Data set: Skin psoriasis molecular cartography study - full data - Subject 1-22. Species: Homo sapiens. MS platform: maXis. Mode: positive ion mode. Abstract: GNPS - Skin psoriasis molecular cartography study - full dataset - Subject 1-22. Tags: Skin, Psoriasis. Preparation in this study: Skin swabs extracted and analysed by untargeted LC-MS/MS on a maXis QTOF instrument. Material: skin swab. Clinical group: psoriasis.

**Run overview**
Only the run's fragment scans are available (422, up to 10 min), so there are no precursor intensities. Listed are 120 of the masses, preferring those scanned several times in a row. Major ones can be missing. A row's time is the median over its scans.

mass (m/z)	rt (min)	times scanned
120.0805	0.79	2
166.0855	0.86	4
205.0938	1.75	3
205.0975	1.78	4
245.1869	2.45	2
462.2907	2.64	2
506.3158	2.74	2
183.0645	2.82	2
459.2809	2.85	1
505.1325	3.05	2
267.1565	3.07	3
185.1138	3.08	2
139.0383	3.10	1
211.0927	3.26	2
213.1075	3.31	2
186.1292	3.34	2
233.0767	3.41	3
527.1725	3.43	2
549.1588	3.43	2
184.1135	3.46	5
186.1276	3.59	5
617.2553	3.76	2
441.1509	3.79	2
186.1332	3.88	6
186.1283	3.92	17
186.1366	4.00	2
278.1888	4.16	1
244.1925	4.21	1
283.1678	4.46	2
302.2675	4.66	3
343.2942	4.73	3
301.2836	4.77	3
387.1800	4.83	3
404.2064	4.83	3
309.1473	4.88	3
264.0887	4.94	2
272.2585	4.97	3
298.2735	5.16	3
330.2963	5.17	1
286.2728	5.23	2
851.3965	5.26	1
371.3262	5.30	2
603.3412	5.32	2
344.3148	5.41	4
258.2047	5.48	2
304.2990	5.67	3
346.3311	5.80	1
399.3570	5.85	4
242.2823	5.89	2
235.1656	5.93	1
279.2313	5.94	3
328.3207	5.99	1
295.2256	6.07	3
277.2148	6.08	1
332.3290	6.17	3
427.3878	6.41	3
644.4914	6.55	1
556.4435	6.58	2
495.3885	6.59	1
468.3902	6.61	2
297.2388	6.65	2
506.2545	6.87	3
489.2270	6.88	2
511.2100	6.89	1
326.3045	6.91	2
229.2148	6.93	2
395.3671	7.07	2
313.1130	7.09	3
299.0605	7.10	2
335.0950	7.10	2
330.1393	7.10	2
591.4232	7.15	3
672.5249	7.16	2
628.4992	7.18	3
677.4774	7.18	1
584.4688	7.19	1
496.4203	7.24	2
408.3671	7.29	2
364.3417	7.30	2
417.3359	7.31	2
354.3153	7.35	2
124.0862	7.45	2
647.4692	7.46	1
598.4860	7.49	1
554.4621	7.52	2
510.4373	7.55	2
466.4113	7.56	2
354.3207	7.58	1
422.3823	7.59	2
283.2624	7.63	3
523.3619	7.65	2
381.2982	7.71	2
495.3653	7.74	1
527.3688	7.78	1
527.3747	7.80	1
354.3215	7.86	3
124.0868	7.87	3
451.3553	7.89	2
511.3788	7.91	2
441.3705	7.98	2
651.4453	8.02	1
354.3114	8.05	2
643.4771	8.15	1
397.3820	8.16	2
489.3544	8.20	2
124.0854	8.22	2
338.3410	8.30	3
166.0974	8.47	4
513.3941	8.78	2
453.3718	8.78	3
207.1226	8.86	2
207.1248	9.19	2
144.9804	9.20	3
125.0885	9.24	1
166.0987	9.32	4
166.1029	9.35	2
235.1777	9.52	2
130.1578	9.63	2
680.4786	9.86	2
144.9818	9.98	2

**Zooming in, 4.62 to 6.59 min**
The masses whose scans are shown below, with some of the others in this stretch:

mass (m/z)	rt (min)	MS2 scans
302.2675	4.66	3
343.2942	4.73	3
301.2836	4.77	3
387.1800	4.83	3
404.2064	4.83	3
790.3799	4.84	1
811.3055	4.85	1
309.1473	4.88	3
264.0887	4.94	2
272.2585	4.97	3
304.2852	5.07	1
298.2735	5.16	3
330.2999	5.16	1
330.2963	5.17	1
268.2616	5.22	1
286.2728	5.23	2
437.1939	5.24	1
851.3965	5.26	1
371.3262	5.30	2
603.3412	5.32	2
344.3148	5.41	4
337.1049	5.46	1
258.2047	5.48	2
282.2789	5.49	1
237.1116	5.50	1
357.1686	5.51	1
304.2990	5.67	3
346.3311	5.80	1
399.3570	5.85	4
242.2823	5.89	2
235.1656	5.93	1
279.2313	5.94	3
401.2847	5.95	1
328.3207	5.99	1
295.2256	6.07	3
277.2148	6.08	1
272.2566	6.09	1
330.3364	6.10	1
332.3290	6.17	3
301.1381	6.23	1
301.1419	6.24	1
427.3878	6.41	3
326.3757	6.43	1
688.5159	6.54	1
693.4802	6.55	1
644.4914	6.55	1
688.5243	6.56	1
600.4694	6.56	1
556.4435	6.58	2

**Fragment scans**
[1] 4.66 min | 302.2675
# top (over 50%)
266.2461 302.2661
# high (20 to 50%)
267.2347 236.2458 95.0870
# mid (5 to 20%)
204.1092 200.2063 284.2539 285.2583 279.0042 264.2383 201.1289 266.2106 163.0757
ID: Losses from the precursor: 2 H2O to 266.2461. Tentative composition C17H36NO3+. A better scan would help confirm this.

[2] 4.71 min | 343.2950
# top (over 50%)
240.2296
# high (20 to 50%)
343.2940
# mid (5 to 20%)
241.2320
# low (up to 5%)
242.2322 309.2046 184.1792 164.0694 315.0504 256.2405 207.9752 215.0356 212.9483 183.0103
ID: The ion is C19H39N2O3+. A better scan would help confirm this. Much of the strong signal is not assigned to this ion.

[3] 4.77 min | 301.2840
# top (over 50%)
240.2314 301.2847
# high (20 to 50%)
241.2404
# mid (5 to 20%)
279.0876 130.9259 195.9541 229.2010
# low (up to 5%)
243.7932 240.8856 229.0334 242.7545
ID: Ion C17H37N2O2+, likely [M+H]+ of C17H36N2O2; structure open. A better scan would help confirm this.

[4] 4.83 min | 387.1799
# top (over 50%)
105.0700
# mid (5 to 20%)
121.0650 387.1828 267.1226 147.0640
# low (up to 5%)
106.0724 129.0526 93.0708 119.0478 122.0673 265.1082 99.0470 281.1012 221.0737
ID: Fragments: 267.1226 C14H19O5+, 147.0640 C6H11O4+, 121.0650 C8H9O+, 105.0700 C8H9+. Tentatively Cc1ccc(C2OC3COC(c4ccc(C)cc4)OC3C(C(O)CO)O2)cc1 (C22H26O6, [M+H]+).
Ranked candidates for C22H26O6 [M+H]+: Cc1ccc(C2OC3COC(c4ccc(C)cc4)OC3C(C(O)CO)O2)cc1: 0.51; Cc1ccc(C2OCC(C3OC(c4ccc(C)cc4)OC3C(O)CO)O2)cc1: 0.05; Cc1ccc(C2OCC(C(O)C(O)C3COC(c4ccc(C)cc4)O3)O2)cc1: 0.04; not listed: 0.40

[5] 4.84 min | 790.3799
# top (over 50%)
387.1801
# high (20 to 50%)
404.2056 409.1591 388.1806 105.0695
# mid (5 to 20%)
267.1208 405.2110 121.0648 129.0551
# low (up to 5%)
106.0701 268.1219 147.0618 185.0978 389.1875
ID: Appears at about the same time as scan 4, and the two masses fit one molecule, C22H26O6, as [M+H]+ there and [2M+NH4]+ here. The ion is then C44H56NO12+.

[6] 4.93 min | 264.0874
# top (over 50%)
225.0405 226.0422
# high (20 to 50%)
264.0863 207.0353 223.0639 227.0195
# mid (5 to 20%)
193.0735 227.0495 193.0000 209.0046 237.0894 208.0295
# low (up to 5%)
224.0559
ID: Reads as siloxane background ion.

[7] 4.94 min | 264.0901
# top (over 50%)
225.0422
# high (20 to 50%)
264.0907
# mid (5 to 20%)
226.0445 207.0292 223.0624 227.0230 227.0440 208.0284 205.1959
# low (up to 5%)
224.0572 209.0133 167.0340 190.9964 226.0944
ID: Reads as siloxane background ion.

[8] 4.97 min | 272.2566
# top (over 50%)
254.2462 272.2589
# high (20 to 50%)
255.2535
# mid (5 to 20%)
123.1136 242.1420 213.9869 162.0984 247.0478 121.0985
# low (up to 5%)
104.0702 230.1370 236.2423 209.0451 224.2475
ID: Losses from the precursor: H2O to 254.2462. The ion is C16H34NO2+. A better scan would help confirm this.
Ranked candidates for C16H33NO2 [M+H]+: 3-dehydrohexadecasphinganine, CCCCCCCCCCCCCC(=O)C(N)CO: 0.18; not listed: 0.82

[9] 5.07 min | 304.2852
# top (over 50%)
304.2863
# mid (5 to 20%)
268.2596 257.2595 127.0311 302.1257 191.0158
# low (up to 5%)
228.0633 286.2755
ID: Losses from the precursor: H2O to 286.2755. Tentative composition C17H38NO3+. A better scan would help confirm this.

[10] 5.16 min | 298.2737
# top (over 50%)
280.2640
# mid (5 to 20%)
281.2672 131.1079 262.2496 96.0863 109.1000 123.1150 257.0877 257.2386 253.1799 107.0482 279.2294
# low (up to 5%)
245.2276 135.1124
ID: Losses from the precursor: H2O to 280.2640. The ion is C18H36NO2+. A better scan would help confirm this.
Ranked candidates for C18H35NO2 [M+H]+: 3-dehydrosphingosine, CCCCCCCCCCCCCC=CC(=O)C(N)CO: 0.16; Cassine, CC(=O)CCCCCCCCCCC1CCC(O)C(C)N1: 0.05; not listed: 0.79

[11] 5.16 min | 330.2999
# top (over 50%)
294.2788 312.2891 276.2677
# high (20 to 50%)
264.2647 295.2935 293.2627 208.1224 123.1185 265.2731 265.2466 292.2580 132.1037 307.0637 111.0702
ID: Losses from the precursor: H2O to 312.2891, 2 H2O to 294.2788, 3 H2O to 276.2677. The ion is C19H40NO3+.

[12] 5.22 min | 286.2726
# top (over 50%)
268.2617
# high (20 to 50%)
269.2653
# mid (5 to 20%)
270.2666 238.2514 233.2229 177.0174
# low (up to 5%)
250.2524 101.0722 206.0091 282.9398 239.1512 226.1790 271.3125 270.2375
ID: Losses from the precursor: H2O to 268.2617. Ion C17H36NO2+, likely [M+H]+ of C17H35NO2; structure open. A better scan would help confirm this.

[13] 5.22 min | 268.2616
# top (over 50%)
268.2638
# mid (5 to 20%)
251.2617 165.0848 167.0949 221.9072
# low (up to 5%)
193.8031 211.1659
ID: The ion is C17H34NO+. A better scan would help confirm this.

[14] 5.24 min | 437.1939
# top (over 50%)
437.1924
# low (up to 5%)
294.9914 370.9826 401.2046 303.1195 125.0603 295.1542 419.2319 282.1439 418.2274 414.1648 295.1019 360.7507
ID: The ion is C24H30NaO6+. Another ion of the same compound would help confirm this.

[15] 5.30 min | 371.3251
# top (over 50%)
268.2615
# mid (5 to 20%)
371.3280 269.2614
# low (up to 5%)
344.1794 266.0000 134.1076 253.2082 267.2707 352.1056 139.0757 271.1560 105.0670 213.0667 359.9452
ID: Tentative composition C21H43N2O3+. A better scan would help confirm this.

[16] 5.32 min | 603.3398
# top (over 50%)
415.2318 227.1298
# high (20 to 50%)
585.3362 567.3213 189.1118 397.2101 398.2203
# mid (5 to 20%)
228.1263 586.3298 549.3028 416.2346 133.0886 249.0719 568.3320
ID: Losses from the precursor: 2 H2O to 567.3213. Tentative composition C30H51O12+. A better scan would help confirm this.

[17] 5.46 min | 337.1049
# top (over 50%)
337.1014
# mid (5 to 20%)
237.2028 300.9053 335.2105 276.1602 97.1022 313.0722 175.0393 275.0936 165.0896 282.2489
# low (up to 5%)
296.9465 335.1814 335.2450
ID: Tentative composition C18H18NaO5+. Another ion of the same compound would help confirm this.

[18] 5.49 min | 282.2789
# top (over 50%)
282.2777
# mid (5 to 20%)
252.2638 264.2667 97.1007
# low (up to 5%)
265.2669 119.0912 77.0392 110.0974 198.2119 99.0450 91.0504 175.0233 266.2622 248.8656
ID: Ion C18H36NO+, likely [M+H]+ of C18H35NO; structure open.

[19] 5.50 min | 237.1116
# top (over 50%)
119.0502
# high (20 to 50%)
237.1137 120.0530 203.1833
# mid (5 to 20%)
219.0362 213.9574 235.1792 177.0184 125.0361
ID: Tentative composition C13H17O4+.

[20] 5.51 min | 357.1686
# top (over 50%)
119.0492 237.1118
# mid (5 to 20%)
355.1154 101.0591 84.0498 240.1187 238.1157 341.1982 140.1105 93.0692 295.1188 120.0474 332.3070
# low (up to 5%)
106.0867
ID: Tentative composition C21H25O5+. A better scan would help confirm this.

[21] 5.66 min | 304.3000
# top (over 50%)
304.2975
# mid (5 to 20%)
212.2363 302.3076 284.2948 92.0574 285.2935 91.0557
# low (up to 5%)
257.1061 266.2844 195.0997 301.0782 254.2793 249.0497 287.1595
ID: The ion is C21H38N+. A better scan would help confirm this.

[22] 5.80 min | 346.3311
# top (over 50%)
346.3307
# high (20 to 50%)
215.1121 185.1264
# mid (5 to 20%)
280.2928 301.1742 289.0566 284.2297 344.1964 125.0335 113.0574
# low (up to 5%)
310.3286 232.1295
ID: Tentative composition C20H44NO3+. A better scan would help confirm this. Much of the strong signal is not assigned to this ion.

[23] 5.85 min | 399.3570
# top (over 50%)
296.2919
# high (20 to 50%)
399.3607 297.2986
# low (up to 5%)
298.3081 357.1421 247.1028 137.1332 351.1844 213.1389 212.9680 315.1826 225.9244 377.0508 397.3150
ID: The ion is C23H47N2O3+. A better scan would help confirm this.

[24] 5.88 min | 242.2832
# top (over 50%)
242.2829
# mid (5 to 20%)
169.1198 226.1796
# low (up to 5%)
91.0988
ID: Tentative composition C16H36N+.

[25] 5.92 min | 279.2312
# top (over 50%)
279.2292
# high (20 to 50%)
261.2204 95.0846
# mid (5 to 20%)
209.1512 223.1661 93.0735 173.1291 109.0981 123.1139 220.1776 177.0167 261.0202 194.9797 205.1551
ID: Losses from the precursor: H2O to 261.2204. Probably FA 18:3, C18H30O2, as [M+H]+.

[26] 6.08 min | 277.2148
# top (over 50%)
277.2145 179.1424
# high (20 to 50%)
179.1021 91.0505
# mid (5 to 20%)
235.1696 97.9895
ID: Fragment formulas: 235.1696 C15H23O2+, 179.1424 C12H19O+. Tentative composition C18H29O2+.

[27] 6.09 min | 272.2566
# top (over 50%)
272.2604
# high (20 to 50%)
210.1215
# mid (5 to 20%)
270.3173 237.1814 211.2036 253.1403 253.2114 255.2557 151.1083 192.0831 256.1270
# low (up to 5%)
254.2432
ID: Tentative composition C16H34NO2+. A better scan would help confirm this.

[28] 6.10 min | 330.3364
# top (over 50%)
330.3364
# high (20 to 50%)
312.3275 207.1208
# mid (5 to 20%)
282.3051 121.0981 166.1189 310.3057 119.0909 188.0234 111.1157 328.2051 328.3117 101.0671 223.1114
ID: Losses from the precursor: H2O to 312.3275. Tentative composition C20H44NO2+.

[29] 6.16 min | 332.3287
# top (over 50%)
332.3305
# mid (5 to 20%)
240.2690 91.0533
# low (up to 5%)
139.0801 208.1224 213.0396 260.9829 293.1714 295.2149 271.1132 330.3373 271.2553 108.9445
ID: [M]+ of C23H42N; a weak lead is Benzyl-dimethyl-tetradecylammonium, CCCCCCCCCCCCCC[N+](C)(C)Cc1ccccc1 or something close to it.

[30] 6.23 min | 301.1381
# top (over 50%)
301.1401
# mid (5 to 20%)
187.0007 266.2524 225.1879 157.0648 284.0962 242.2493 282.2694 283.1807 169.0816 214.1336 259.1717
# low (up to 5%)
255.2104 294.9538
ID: Tentative composition C16H22NaO4+. A better scan would help confirm this.

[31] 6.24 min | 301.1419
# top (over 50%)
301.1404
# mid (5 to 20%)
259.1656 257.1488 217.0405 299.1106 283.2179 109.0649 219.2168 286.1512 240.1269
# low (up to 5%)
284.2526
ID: Tentative composition C16H22NaO4+. A better scan would help confirm this.

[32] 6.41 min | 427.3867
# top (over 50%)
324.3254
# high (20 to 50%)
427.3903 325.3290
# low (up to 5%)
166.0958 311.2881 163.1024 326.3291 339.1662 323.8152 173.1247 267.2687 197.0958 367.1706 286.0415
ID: [M+H]+ of C25H50N2O3; a weak lead is carboxymethyl-dimethyl-[3-(octadecanoylamino)propyl]azanium, CCCCCCCCCCCCCCCCCC(=O)NCCC[N+](C)(C)CC(=O)[O-] or something close to it. A better scan would help confirm this.

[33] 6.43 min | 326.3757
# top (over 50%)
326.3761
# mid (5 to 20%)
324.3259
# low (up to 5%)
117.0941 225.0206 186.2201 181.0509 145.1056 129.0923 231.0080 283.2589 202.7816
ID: Tentative composition C22H48N+. A better scan would help confirm this.

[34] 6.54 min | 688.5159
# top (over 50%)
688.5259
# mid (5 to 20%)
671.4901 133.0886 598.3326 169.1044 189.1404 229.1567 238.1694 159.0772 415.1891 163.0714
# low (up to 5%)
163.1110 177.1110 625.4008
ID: Losses from the precursor: NH3 to 671.4901. Tentative composition C34H74NO12+. A better scan would help confirm this.

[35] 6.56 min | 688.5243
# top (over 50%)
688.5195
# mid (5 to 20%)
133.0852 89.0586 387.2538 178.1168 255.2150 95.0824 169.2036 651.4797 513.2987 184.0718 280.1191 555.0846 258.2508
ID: Lipid: PC O-30:2 (C38H74NO7P, [M+H]+).

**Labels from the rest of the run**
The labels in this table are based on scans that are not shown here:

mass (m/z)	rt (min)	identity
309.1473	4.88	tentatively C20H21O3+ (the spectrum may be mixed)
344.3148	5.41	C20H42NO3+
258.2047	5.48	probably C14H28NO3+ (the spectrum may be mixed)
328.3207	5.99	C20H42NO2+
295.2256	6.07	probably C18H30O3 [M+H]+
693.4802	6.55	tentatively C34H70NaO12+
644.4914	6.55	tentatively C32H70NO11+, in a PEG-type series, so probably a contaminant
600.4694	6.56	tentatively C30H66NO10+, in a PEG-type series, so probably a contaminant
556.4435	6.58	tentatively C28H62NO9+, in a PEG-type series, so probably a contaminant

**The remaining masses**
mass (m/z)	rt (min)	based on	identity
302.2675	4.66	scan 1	tentatively C17H36NO3+
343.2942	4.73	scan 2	probably C19H39N2O3+ (the spectrum may be mixed)
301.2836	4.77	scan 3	probably C17H36N2O2 [M+H]+
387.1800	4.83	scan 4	tentatively Cc1ccc(C2OC3COC(c4ccc(C)cc4)OC3C(C(O)CO)O2)cc1, C22H26O6 [M+H]+
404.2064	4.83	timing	probably [M+NH4]+ of the molecule that gives 387.1800 (C22H26O6)
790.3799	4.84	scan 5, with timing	probably [2M+NH4]+ of the molecule that gives 387.1800 (C22H26O6)
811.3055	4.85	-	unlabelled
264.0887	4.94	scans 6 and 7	probably a siloxane background ion
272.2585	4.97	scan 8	probably C16H34NO2+
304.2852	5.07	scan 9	tentatively C17H38NO3+
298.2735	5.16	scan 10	probably C18H36NO2+
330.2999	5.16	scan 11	probably C19H40NO3+
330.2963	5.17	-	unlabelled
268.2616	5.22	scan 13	probably C17H34NO+
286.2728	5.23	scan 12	probably C17H35NO2 [M+H]+
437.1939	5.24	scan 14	probably C24H30NaO6+
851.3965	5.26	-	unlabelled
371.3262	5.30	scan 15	tentatively C21H43N2O3+
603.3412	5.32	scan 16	tentatively C30H51O12+
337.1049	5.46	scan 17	tentatively C18H18NaO5+
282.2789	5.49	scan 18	probably C18H35NO [M+H]+
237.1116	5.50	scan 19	tentatively C13H17O4+
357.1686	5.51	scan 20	tentatively C21H25O5+
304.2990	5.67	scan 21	probably C21H38N+
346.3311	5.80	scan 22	tentatively C20H44NO3+ (the spectrum may be mixed)
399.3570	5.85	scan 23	probably C23H47N2O3+
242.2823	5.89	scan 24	tentatively C16H36N+
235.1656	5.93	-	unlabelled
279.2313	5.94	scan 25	likely FA 18:3, C18H30O2 [M+H]+
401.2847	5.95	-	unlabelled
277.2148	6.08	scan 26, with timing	probably [M+H-H2O]+ of the molecule that gives 295.2256 (C18H30O3)
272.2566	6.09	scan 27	tentatively C16H34NO2+
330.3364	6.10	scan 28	tentatively C20H44NO2+
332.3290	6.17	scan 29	tentatively Benzyl-dimethyl-tetradecylammonium or an isomer, C23H42N [M]+, usually a lab contaminant
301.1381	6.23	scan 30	tentatively C16H22NaO4+
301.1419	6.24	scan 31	tentatively C16H22NaO4+
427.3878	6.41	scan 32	tentatively carboxymethyl-dimethyl-[3-(octadecanoylamino)propyl]azanium or an isomer, C25H50N2O3 [M+H]+, usually a lab contaminant
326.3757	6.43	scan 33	tentatively C22H48N+
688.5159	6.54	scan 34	tentatively C34H74NO12+, in a PEG-type series, so probably a contaminant
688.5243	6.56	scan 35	PC O-30:2, C38H74NO7P [M+H]+

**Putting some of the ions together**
- At 4.83 min, 3 masses probably come from one molecule, tentatively Cc1ccc(C2OC3COC(c4ccc(C)cc4)OC3C(C(O)CO)O2)cc1 (C22H26O6): 387.1800 [M+H]+, 404.2064 [M+NH4]+ and 790.3799 [2M+NH4]+.
- At 6.07 min, 2 masses probably come from one molecule, C18H30O3: 295.2256 [M+H]+ and 277.2148 [M+H-H2O]+.